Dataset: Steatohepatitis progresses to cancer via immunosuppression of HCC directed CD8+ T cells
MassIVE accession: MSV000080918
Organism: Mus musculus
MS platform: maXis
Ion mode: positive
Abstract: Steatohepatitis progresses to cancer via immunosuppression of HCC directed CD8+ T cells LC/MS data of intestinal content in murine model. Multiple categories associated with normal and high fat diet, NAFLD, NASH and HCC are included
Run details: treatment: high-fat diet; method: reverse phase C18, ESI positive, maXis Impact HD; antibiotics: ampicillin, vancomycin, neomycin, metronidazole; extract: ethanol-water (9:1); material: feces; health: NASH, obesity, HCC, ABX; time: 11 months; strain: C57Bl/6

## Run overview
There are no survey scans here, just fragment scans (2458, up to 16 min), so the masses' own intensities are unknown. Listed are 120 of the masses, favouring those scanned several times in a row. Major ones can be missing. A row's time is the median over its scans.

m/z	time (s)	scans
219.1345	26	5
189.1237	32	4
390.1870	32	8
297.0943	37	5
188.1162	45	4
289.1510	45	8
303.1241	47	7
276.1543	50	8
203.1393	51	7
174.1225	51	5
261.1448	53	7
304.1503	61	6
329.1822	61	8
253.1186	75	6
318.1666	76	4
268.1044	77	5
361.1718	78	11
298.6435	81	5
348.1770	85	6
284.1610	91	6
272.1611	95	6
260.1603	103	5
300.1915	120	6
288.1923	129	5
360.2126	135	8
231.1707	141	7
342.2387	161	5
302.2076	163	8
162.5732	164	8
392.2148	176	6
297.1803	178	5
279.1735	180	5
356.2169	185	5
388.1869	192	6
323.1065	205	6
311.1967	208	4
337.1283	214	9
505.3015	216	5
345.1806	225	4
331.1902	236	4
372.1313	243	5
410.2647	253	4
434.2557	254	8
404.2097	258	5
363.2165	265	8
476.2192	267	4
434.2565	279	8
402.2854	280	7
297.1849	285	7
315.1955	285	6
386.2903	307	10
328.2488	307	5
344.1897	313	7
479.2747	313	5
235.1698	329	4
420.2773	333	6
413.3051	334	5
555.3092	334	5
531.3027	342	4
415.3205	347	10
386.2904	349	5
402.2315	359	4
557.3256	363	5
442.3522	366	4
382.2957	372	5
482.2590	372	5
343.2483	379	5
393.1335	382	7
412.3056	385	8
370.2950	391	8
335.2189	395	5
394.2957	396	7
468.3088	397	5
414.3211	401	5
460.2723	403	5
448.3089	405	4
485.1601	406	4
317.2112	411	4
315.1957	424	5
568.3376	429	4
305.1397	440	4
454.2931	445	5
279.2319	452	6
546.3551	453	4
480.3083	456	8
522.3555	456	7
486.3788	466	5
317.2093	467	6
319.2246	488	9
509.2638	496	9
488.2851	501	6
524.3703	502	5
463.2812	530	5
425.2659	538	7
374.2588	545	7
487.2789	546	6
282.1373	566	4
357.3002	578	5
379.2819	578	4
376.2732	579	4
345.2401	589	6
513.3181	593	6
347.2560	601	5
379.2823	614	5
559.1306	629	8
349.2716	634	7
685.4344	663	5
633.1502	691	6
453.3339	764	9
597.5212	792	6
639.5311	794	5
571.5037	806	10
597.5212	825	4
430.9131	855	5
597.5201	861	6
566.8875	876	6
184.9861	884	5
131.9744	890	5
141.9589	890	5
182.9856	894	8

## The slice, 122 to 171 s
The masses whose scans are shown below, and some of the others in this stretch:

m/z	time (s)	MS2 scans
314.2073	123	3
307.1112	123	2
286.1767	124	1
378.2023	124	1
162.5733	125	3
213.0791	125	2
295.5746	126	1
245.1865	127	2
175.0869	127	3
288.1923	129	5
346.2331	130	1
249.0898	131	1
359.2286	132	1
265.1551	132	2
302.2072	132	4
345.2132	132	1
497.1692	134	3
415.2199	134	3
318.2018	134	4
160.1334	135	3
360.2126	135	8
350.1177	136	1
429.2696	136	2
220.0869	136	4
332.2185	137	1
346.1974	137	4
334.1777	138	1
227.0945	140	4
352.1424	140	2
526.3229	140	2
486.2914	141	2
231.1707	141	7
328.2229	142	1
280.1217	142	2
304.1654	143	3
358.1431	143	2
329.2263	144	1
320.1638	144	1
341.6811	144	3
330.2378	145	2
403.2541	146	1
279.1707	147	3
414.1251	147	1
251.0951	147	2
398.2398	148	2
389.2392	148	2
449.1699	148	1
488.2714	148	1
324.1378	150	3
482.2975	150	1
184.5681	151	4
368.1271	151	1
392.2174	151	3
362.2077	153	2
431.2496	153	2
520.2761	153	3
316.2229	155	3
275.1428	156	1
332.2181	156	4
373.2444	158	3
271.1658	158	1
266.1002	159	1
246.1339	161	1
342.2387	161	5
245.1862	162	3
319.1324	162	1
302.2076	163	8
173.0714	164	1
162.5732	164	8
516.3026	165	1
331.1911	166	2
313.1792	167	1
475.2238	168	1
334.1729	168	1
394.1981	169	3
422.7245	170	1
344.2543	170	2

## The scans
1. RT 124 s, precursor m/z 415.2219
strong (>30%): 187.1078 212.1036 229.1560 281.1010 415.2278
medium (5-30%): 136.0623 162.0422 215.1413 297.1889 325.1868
No confident match or formula.

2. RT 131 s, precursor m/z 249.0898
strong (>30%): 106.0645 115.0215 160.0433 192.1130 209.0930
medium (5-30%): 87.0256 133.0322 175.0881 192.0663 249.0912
Losses from the precursor: C2H2O3 to 175.0881.

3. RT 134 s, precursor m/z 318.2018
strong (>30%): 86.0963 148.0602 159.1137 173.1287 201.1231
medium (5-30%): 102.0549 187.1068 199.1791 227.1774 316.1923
Likely formula C14H27N3O5 ([M+H]+, ion C14H28N3O5+). Confidence 0.96.
Peak formulas, by exact mass:
227.1774: C12H23N2O2+
201.1231: C9H17N2O3+
199.1791: C11H23N2O+
187.1068: C8H15N2O3+
173.1287: C8H17N2O2+
159.1137: C7H15N2O2+
148.0602: C5H10NO4+
102.0549: C4H8NO2+
86.0963: C5H12N+

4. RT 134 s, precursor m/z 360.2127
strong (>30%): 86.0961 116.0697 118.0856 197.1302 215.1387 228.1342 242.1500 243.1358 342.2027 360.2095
Likely formula C16H29N3O6 ([M+H]+, ion C16H30N3O6+). Confidence 0.95.
Candidates for C16H29N3O6 [M+H]+, with the chance of each:
Glu-Leu-Val, CC(C)CC(NC(=O)C(N)CCC(=O)O)C(=O)NC(C(=O)O)C(C)C, p=0.07
Glu-Ile-Val, CCC(C)C(NC(=O)C(N)CCC(=O)O)C(=O)NC(C(=O)O)C(C)C, p=0.06
something else, p=0.87
Peak formulas, by exact mass:
360.2095: C16H30N3O6+ (precursor)
342.2027: C16H28N3O5+
243.1358: C11H19N2O4+
242.1500: C11H20N3O3+
228.1342: C10H18N3O3+
215.1387: C10H19N2O3+
197.1302: C10H17N2O2+
118.0856: C5H12NO2+
116.0697: C5H10NO2+
86.0961: C5H12N+

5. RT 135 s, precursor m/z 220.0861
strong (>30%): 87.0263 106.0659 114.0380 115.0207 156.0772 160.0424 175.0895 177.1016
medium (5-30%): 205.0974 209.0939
No confident match or formula.

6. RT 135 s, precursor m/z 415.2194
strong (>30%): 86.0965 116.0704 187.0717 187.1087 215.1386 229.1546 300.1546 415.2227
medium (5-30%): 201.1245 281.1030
Likely formula C18H30N4O7 ([M+H]+, ion C18H31N4O7+). A better scan would help confirm this. Confidence 0.82.
Peak formulas, by exact mass:
415.2227: C18H31N4O7+ (precursor)
300.1546: C13H22N3O5+
281.1030: C14H17O6+
229.1546: C11H21N2O3+
215.1386: C10H19N2O3+
201.1245: C9H17N2O3+
187.1087: C8H15N2O3+
187.0717: C7H11N2O4+
116.0704: C5H10NO2+
86.0965: C5H12N+

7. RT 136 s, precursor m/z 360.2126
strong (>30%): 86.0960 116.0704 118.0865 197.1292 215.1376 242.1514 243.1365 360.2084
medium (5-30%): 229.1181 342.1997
Likely formula C16H29N3O6 ([M+H]+, ion C16H30N3O6+). Confidence 0.93.
Peak formulas, by exact mass:
342.1997: C16H28N3O5+
243.1365: C11H19N2O4+
242.1514: C11H20N3O3+
229.1181: C10H17N2O4+
215.1376: C10H19N2O3+
197.1292: C10H17N2O2+
118.0865: C5H12NO2+
116.0704: C5H10NO2+
86.0960: C5H12N+

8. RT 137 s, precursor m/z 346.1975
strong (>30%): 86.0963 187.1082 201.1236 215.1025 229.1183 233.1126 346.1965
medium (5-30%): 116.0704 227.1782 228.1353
Likely formula C15H27N3O6 ([M+H]+, ion C15H28N3O6+). Confidence 0.96.
Peak formulas, by exact mass:
346.1965: C15H28N3O6+ (precursor)
233.1126: C9H17N2O5+
229.1183: C10H17N2O4+
228.1353: C10H18N3O3+
227.1782: C12H23N2O2+
215.1025: C9H15N2O4+
201.1236: C9H17N2O3+
187.1082: C8H15N2O3+
116.0704: C5H10NO2+
86.0963: C5H12N+

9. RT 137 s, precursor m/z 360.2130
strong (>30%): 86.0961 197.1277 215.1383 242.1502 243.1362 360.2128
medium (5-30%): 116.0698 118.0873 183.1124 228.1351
Likely formula C16H29N3O6 ([M+H]+, ion C16H30N3O6+). Confidence 0.94.
Peak formulas, by exact mass:
360.2128: C16H30N3O6+ (precursor)
243.1362: C11H19N2O4+
242.1502: C11H20N3O3+
228.1351: C10H18N3O3+
215.1383: C10H19N2O3+
197.1277: C10H17N2O2+
183.1124: C9H15N2O2+
118.0873: C5H12NO2+
116.0698: C5H10NO2+
86.0961: C5H12N+

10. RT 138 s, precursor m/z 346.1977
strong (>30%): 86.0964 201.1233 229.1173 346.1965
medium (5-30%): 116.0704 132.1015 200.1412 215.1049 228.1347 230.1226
Likely formula C15H27N3O6 ([M+H]+, ion C15H28N3O6+). Confidence 0.96.
Peak formulas, by exact mass:
346.1965: C15H28N3O6+ (precursor)
229.1173: C10H17N2O4+
228.1347: C10H18N3O3+
201.1233: C9H17N2O3+
132.1015: C6H14NO2+
116.0704: C5H10NO2+
86.0964: C5H12N+

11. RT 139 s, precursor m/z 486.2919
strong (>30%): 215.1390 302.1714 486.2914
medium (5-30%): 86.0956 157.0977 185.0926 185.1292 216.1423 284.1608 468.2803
Likely formula C22H39N5O7 ([M+H]+, ion C22H40N5O7+). Confidence 0.97. Likely class: Polypeptides.
Candidates for C22H39N5O7 [M+H]+, with the chance of each:
CC(C)CC(N)C(=O)NC(C)C(=O)NC(CO)C(=O)N1CCCC1C(=O)NC(C(=O)O)C(C)C (in silico), p=0.09
CC(C)CC(NC(=O)C(C)N)C(=O)NC(CO)C(=O)N1CCCC1C(=O)NC(C(=O)O)C(C)C (in silico), p=0.03
something else, p=0.88
Peak formulas, by exact mass:
486.2914: C22H40N5O7+ (precursor)
468.2803: C22H38N5O6+
302.1714: C13H24N3O5+
284.1608: C13H22N3O4+
215.1390: C10H19N2O3+
185.1292: C9H17N2O2+
185.0926: C8H13N2O3+
157.0977: C7H13N2O2+
86.0956: C5H12N+

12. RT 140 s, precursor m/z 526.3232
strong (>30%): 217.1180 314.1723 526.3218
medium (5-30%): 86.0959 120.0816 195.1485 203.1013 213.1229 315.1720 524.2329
Likely formula C25H43N5O7 ([M+H]+, ion C25H44N5O7+). Confidence 0.94. Likely class: Polypeptides.
Candidates for C25H43N5O7 [M+H]+, with the chance of each:
CCC(C)C(NC(=O)C(N)C(C)C)C(=O)N1CCCC1C(=O)N1CCCC1C(=O)NC(C(=O)O)C(C)O (in silico), p=0.10
CC(C)CC(NC(=O)C(N)C(C)C)C(=O)N1CCCC1C(=O)N1CCCC1C(=O)NC(C(=O)O)C(C)O (in silico), p=0.07
something else, p=0.83
Peak formulas, by exact mass:
526.3218: C25H44N5O7+ (precursor)
314.1723: C14H24N3O5+
217.1180: C9H17N2O4+
213.1229: C10H17N2O3+
195.1485: C11H19N2O+
120.0816: C8H10N+
86.0959: C5H12N+

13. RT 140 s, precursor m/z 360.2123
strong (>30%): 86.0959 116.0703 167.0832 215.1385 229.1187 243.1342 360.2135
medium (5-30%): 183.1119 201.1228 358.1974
Likely formula C16H29N3O6 ([M+H]+, ion C16H30N3O6+). Confidence 0.96.
Peak formulas, by exact mass:
360.2135: C16H30N3O6+ (precursor)
243.1342: C11H19N2O4+
229.1187: C10H17N2O4+
215.1385: C10H19N2O3+
201.1228: C9H17N2O3+
183.1119: C9H15N2O2+
167.0832: C8H11N2O2+
116.0703: C5H10NO2+
86.0959: C5H12N+

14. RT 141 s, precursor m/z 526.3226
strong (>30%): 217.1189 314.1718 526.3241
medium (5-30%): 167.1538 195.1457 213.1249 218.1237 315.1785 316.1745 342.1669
Likely formula C25H43N5O7 ([M+H]+, ion C25H44N5O7+). Confidence 0.94. Likely class: Polypeptides.
Candidates for C25H43N5O7 [M+H]+, with the chance of each:
CCC(C)C(NC(=O)C(N)C(C)C)C(=O)N1CCCC1C(=O)N1CCCC1C(=O)NC(C(=O)O)C(C)O (in silico), p=0.10
CC(C)CC(NC(=O)C(N)C(C)C)C(=O)N1CCCC1C(=O)N1CCCC1C(=O)NC(C(=O)O)C(C)O (in silico), p=0.07
something else, p=0.83
Peak formulas, by exact mass:
526.3241: C25H44N5O7+ (precursor)
342.1669: C15H24N3O6+
315.1785: C16H27O6+
314.1718: C14H24N3O5+
217.1189: C9H17N2O4+
213.1249: C10H17N2O3+
195.1457: C6H19N4O3+
167.1538: C10H19N2+

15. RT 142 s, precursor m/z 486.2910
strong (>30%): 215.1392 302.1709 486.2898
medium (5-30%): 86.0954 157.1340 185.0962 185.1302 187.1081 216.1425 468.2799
Likely formula C22H39N5O7 ([M+H]+, ion C22H40N5O7+). Confidence 0.95. Likely class: Polypeptides.
Candidates for C22H39N5O7 [M+H]+, with the chance of each:
CC(C)CC(N)C(=O)NC(C)C(=O)NC(CO)C(=O)N1CCCC1C(=O)NC(C(=O)O)C(C)C (in silico), p=0.09
CC(C)CC(NC(=O)C(C)N)C(=O)NC(CO)C(=O)N1CCCC1C(=O)NC(C(=O)O)C(C)C (in silico), p=0.03
something else, p=0.88
Peak formulas, by exact mass:
486.2898: C22H40N5O7+ (precursor)
468.2799: C22H38N5O6+
215.1392: C10H19N2O3+
187.1081: C8H15N2O3+
185.1302: C9H17N2O2+
185.0962: C13H13O+
157.1340: C8H17N2O+
86.0954: C5H12N+

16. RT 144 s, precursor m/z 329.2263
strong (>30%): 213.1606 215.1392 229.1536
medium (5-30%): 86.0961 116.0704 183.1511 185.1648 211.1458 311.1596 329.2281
Ion formula probably C16H30N3O4+. The selected precursor is its M+1 isotope peak. Confidence 0.68.

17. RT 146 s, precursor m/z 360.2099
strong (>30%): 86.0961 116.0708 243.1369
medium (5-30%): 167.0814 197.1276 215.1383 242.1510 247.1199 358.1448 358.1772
Likely formula C16H29N3O6 ([M+H]+, ion C16H30N3O6+). Confidence 0.93.
Peak formulas, by exact mass:
247.1199: C11H19O6+
242.1510: C11H20N3O3+
215.1383: C10H19N2O3+
197.1276: C10H17N2O2+
167.0814: C8H11N2O2+
116.0708: C5H10NO2+
86.0961: C5H12N+

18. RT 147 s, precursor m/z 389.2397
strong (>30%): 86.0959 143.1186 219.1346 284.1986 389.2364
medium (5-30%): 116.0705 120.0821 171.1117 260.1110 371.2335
Likely formula C17H32N4O6 ([M+H]+, ion C17H33N4O6+). Confidence 0.92. Likely class: Polypeptides.
Peak formulas, by exact mass:
389.2364: C17H33N4O6+ (precursor)
371.2335: C17H31N4O5+
284.1986: C14H26N3O3+
260.1110: C11H18NO6+
219.1346: C9H19N2O4+
171.1117: C8H15N2O2+
143.1186: C7H15N2O+
120.0821: C8H10N+
116.0705: C5H10NO2+
86.0959: C5H12N+

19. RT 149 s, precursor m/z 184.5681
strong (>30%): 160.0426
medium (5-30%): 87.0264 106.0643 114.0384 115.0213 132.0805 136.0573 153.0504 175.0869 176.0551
No annotation.

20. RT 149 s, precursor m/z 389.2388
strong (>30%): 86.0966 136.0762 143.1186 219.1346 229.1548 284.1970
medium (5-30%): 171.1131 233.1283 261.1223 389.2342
Likely formula C17H32N4O6 ([M+H]+, ion C17H33N4O6+). Confidence 0.97. Likely class: Polypeptides.
Peak formulas, by exact mass:
284.1970: C14H26N3O3+
229.1548: C11H21N2O3+
219.1346: C9H19N2O4+
171.1131: C8H15N2O2+
143.1186: C7H15N2O+
136.0762: C8H10NO+
86.0966: C5H12N+

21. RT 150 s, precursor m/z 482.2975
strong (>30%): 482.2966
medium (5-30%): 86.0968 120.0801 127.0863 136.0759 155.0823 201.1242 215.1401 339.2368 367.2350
Likely formula C23H39N5O6 ([M+H]+, ion C23H40N5O6+). Confidence 0.93. Likely class: Polypeptides.
Peak formulas, by exact mass:
482.2966: C23H40N5O6+ (precursor)
367.2350: C18H31N4O4+
215.1401: C10H19N2O3+
201.1242: C9H17N2O3+
155.0823: C7H11N2O2+
136.0759: C8H10NO+
127.0863: C6H11N2O+
120.0801: C8H10N+
86.0968: C5H12N+

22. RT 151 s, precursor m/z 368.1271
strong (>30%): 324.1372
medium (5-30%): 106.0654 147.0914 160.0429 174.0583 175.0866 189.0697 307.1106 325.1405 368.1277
Tentatively CC1(C)SC(C(NC(=O)C(N)c2ccccc2)C(=O)O)NC1C(=O)O or a related isomer (C16H21N3O5S, [M+H]+). Confidence 0.51. Likely class: Carboxylic acids and derivatives.
Peak formulas, by exact mass:
368.1277: C16H22N3O5S+ (precursor)
324.1372: C15H22N3O3S+
307.1106: C15H19N2O3S+
175.0866: C10H11N2O+
174.0583: C7H12NO2S+
160.0429: C6H10NO2S+
147.0914: C9H11N2+
106.0654: C7H8N+

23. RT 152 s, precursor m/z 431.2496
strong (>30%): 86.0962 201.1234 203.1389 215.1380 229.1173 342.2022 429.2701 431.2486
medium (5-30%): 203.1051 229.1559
Likely formula C19H34N4O7 ([M+H]+, ion C19H35N4O7+). Confidence 0.97.
Peak formulas, by exact mass:
431.2486: C19H35N4O7+ (precursor)
342.2022: C16H28N3O5+
229.1559: C11H21N2O3+
215.1380: C10H19N2O3+
203.1389: C9H19N2O3+
201.1234: C9H17N2O3+
86.0962: C5H12N+

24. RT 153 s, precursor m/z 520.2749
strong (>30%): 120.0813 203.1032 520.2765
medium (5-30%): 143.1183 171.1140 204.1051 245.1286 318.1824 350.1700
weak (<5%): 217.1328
Likely formula C25H37N5O7 ([M+H]+, ion C25H38N5O7+). Confidence 0.99. Likely class: Polypeptides.
Peak formulas, by exact mass:
520.2765: C25H38N5O7+ (precursor)
318.1824: C17H24N3O3+
245.1286: C14H17N2O2+
217.1328: C13H17N2O+
203.1032: C8H15N2O4+
171.1140: C8H15N2O2+
143.1183: C7H15N2O+
120.0813: C8H10N+

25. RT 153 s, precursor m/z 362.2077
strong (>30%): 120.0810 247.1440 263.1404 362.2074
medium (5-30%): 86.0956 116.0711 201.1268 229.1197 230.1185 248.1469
Likely formula C19H27N3O4 ([M+H]+, ion C19H28N3O4+). Confidence 0.98. Likely class: Carboxylic acids and derivatives.
Peak formulas, by exact mass:
362.2074: C19H28N3O4+ (precursor)
263.1404: C14H19N2O3+
247.1440: C14H19N2O2+
230.1185: C14H16NO2+
229.1197: C10H17N2O4+
201.1268: C14H17O+
120.0810: C8H10N+
116.0711: C5H10NO2+
86.0956: C5H12N+

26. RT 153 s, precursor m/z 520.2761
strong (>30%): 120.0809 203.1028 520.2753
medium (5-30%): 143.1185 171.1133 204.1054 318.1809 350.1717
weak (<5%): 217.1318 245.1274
Likely formula C25H37N5O7 ([M+H]+, ion C25H38N5O7+). Confidence 0.99. Likely class: Polypeptides.
Peak formulas, by exact mass:
520.2753: C25H38N5O7+ (precursor)
203.1028: C8H15N2O4+
171.1133: C8H15N2O2+
143.1185: C7H15N2O+
120.0809: C8H10N+

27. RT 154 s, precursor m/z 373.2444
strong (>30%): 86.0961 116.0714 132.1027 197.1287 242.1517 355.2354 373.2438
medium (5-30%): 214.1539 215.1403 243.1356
Likely formula C17H32N4O5 ([M+H]+, ion C17H33N4O5+). Confidence 0.97.
Candidates for C17H32N4O5 [M+H]+, with the chance of each:
Gln-Leu-Ile, CCC(C)C(NC(=O)C(CC(C)C)NC(=O)C(N)CCC(N)=O)C(=O)O, p=0.06
Gln-Leu-Leu, CC(C)CC(NC(=O)C(CC(C)C)NC(=O)C(N)CCC(N)=O)C(=O)O, p=0.05
Gln-Ile-Leu, CCC(C)C(NC(=O)C(N)CCC(N)=O)C(=O)NC(CC(C)C)C(=O)O, p=0.04
Gln-Ile-Ile, CCC(C)C(NC(=O)C(NC(=O)C(N)CCC(N)=O)C(C)CC)C(=O)O, p=0.03
something else, p=0.82
Peak formulas, by exact mass:
373.2438: C17H33N4O5+ (precursor)
355.2354: C17H31N4O4+
243.1356: C11H19N2O4+
242.1517: C11H20N3O3+
215.1403: C10H19N2O3+
214.1539: C10H20N3O2+
197.1287: C10H17N2O2+
132.1027: C6H14NO2+
116.0714: C5H10NO2+
86.0961: C5H12N+

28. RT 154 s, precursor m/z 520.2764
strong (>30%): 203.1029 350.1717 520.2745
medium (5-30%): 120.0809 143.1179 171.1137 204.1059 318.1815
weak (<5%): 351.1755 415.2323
Likely formula C25H37N5O7 ([M+H]+, ion C25H38N5O7+). Confidence 0.96. Likely class: Polypeptides.
Peak formulas, by exact mass:
520.2745: C25H38N5O7+ (precursor)
318.1815: C17H24N3O3+
203.1029: C8H15N2O4+
171.1137: C8H15N2O2+
143.1179: C7H15N2O+
120.0809: C8H10N+

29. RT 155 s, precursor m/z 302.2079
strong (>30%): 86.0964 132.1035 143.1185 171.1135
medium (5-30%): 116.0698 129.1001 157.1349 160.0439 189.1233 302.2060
Likely formula C14H27N3O4 ([M+H]+, ion C14H28N3O4+). Confidence 0.94.
Candidates for C14H27N3O4 [M+H]+, with the chance of each:
Gly-Ile-Ile, CCC(C)C(NC(=O)C(NC(=O)CN)C(C)CC)C(=O)O, p=0.17
Gly-Leu-Ile, CCC(C)C(NC(=O)C(CC(C)C)NC(=O)CN)C(=O)O, p=0.05
Gly-Ile-Leu, CCC(C)C(NC(=O)CN)C(=O)NC(CC(C)C)C(=O)O, p=0.04
something else, p=0.74
Peak formulas, by exact mass:
302.2060: C14H28N3O4+ (precursor)
189.1233: C8H17N2O3+
171.1135: C8H15N2O2+
157.1349: C8H17N2O+
143.1185: C7H15N2O+
132.1035: C6H14NO2+
116.0698: C5H10NO2+
86.0964: C5H12N+

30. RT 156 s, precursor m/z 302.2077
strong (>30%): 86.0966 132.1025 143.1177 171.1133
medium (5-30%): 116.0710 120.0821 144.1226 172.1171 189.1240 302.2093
Likely formula C14H27N3O4 ([M+H]+, ion C14H28N3O4+). Confidence 0.94.
Candidates for C14H27N3O4 [M+H]+, with the chance of each:
Gly-Ile-Ile, CCC(C)C(NC(=O)C(NC(=O)CN)C(C)CC)C(=O)O, p=0.17
Gly-Leu-Ile, CCC(C)C(NC(=O)C(CC(C)C)NC(=O)CN)C(=O)O, p=0.05
Gly-Ile-Leu, CCC(C)C(NC(=O)CN)C(=O)NC(CC(C)C)C(=O)O, p=0.04
something else, p=0.74
Peak formulas, by exact mass:
302.2093: C14H28N3O4+ (precursor)
189.1240: C8H17N2O3+
171.1133: C8H15N2O2+
143.1177: C7H15N2O+
132.1025: C6H14NO2+
120.0821: C8H10N+
116.0710: C5H10NO2+
86.0966: C5H12N+

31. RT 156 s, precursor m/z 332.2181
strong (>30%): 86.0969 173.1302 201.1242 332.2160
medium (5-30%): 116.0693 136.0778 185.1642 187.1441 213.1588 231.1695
Likely formula C15H29N3O5 ([M+H]+, ion C15H30N3O5+). Confidence 0.91.
Peak formulas, by exact mass:
332.2160: C15H30N3O5+ (precursor)
231.1695: C11H23N2O3+
213.1588: C11H21N2O2+
201.1242: C9H17N2O3+
187.1441: C9H19N2O2+
185.1642: C10H21N2O+
173.1302: C8H17N2O2+
116.0693: C5H10NO2+
86.0969: C5H12N+

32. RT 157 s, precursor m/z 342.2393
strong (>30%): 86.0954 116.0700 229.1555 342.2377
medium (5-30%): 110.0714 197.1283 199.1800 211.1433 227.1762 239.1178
Likely formula C17H31N3O4 ([M+H]+, ion C17H32N3O4+). Confidence 0.96.
Peak formulas, by exact mass:
342.2377: C17H32N3O4+ (precursor)
229.1555: C11H21N2O3+
227.1762: C12H23N2O2+
211.1433: C11H19N2O2+
199.1800: C11H23N2O+
197.1283: C10H17N2O2+
116.0700: C5H10NO2+
110.0714: C5H8N3+
86.0954: C5H12N+

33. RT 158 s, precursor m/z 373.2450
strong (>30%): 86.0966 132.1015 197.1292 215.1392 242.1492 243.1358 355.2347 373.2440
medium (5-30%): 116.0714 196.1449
Likely formula C17H32N4O5 ([M+H]+, ion C17H33N4O5+). Confidence 0.98.
Peak formulas, by exact mass:
373.2440: C17H33N4O5+ (precursor)
355.2347: C17H31N4O4+
243.1358: C11H19N2O4+
242.1492: C11H20N3O3+
215.1392: C10H19N2O3+
197.1292: C10H17N2O2+
196.1449: C10H18N3O+
132.1015: C6H14NO2+
116.0714: C5H10NO2+
86.0966: C5H12N+

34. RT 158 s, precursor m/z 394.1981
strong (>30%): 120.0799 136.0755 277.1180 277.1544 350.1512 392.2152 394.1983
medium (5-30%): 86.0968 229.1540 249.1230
Likely formula C19H27N3O6 ([M+H]+, ion C19H28N3O6+). Confidence 0.93.
Peak formulas, by exact mass:
394.1983: C19H28N3O6+ (precursor)
277.1544: C15H21N2O3+
277.1180: C14H17N2O4+
249.1230: C13H17N2O3+
229.1540: C11H21N2O3+
136.0755: C8H10NO+
120.0799: C8H10N+
86.0968: C5H12N+

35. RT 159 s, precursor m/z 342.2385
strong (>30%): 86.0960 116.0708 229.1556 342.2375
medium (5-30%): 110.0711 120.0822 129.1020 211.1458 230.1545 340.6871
Likely formula C17H31N3O4 ([M+H]+, ion C17H32N3O4+). Confidence 0.96.
Peak formulas, by exact mass:
342.2375: C17H32N3O4+ (precursor)
230.1545: C15H20NO+
229.1556: C11H21N2O3+
211.1458: C11H19N2O2+
129.1020: C6H13N2O+
120.0822: C8H10N+
116.0708: C5H10NO2+
110.0711: C5H8N3+
86.0960: C5H12N+

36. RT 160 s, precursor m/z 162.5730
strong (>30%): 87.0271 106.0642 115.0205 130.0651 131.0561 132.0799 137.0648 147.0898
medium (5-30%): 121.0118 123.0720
Unknown.

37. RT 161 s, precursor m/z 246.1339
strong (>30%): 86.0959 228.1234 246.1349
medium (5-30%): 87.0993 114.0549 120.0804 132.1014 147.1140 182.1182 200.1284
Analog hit: 2-(3-carboxypropanoylamino)-3-methylpentanoic acid | CCC(C)C(N=C(O)CCC(=O)O)C(=O)O | [M+H]+ | delta +14.0157 | +CH2. Formula C11H19NO5, [M+H]+. The formula is firmer than the structure.
Peak formulas, by exact mass:
246.1349: C11H20NO5+ (precursor)
228.1234: C11H18NO4+
200.1284: C10H18NO3+
182.1182: C10H16NO2+
132.1014: C6H14NO2+
114.0549: C5H8NO2+
86.0959: C5H12N+

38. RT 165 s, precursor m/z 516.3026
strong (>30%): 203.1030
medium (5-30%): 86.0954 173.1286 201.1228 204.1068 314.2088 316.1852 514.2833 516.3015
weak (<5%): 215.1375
Likely formula C23H41N5O8 ([M+H]+, ion C23H42N5O8+). Confidence 0.96. Likely class: Polypeptides.
Peak formulas, by exact mass:
516.3015: C23H42N5O8+ (precursor)
203.1030: C8H15N2O4+
201.1228: C9H17N2O3+
173.1286: C8H17N2O2+
86.0954: C5H12N+

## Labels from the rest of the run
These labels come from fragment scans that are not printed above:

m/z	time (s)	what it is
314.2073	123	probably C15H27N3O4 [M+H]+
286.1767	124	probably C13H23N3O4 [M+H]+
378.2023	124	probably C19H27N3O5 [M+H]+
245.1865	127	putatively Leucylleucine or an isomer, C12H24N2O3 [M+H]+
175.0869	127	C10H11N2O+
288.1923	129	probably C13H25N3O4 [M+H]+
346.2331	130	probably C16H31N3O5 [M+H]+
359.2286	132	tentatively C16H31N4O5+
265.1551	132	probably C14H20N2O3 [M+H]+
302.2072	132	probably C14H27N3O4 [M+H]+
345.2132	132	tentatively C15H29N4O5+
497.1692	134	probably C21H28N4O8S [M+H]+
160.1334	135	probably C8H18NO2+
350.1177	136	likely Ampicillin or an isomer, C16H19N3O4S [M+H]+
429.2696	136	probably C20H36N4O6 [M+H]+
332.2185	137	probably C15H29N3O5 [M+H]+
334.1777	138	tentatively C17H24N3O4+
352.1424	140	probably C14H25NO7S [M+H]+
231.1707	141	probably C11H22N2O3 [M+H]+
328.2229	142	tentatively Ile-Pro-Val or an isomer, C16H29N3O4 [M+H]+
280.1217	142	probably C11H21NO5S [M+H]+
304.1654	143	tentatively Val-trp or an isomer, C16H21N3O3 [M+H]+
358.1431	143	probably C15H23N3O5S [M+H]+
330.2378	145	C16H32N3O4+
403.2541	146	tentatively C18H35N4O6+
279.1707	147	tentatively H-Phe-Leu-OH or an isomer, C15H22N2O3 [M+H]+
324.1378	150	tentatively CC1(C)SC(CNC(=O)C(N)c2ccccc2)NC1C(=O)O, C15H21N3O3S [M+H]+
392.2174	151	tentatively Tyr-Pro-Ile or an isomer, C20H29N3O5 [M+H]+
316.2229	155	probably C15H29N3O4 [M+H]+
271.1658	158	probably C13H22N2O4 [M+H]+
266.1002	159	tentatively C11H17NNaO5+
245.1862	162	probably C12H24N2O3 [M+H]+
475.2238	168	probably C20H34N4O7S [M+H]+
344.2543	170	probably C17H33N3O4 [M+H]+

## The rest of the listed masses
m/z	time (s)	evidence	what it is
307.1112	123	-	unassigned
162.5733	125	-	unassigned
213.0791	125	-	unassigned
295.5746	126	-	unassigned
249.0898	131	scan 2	unassigned
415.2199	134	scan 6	probably C18H30N4O7 [M+H]+
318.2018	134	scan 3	probably C14H27N3O5 [M+H]+
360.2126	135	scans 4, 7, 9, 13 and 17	probably C16H29N3O6 [M+H]+
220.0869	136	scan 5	unassigned
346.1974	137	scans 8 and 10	probably C15H27N3O6 [M+H]+
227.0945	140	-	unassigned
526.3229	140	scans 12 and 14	probably C25H43N5O7 [M+H]+
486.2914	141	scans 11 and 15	probably C22H39N5O7 [M+H]+
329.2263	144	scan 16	perhaps an isotope peak of C16H30N3O4+
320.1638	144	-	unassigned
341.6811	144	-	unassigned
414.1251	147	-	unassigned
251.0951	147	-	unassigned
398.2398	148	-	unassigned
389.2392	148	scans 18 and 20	probably C17H32N4O6 [M+H]+
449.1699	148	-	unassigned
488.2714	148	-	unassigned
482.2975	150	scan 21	probably C23H39N5O6 [M+H]+
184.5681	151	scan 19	unassigned
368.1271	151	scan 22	tentatively CC1(C)SC(C(NC(=O)C(N)c2ccccc2)C(=O)O)NC1C(=O)O or an isomer, C16H21N3O5S [M+H]+
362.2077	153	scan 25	probably C19H27N3O4 [M+H]+
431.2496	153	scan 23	probably C19H34N4O7 [M+H]+
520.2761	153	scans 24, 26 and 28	probably C25H37N5O7 [M+H]+
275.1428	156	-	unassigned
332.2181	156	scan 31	probably C15H29N3O5 [M+H]+
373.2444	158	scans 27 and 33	probably C17H32N4O5 [M+H]+
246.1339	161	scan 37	probably C11H19NO5 [M+H]+
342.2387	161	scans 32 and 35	probably C17H31N3O4 [M+H]+
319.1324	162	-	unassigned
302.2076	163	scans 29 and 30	probably C14H27N3O4 [M+H]+
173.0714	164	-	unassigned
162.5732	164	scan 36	unassigned
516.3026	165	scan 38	probably C23H41N5O8 [M+H]+
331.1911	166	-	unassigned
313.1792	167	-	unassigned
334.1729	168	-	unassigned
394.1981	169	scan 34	probably C19H27N3O6 [M+H]+
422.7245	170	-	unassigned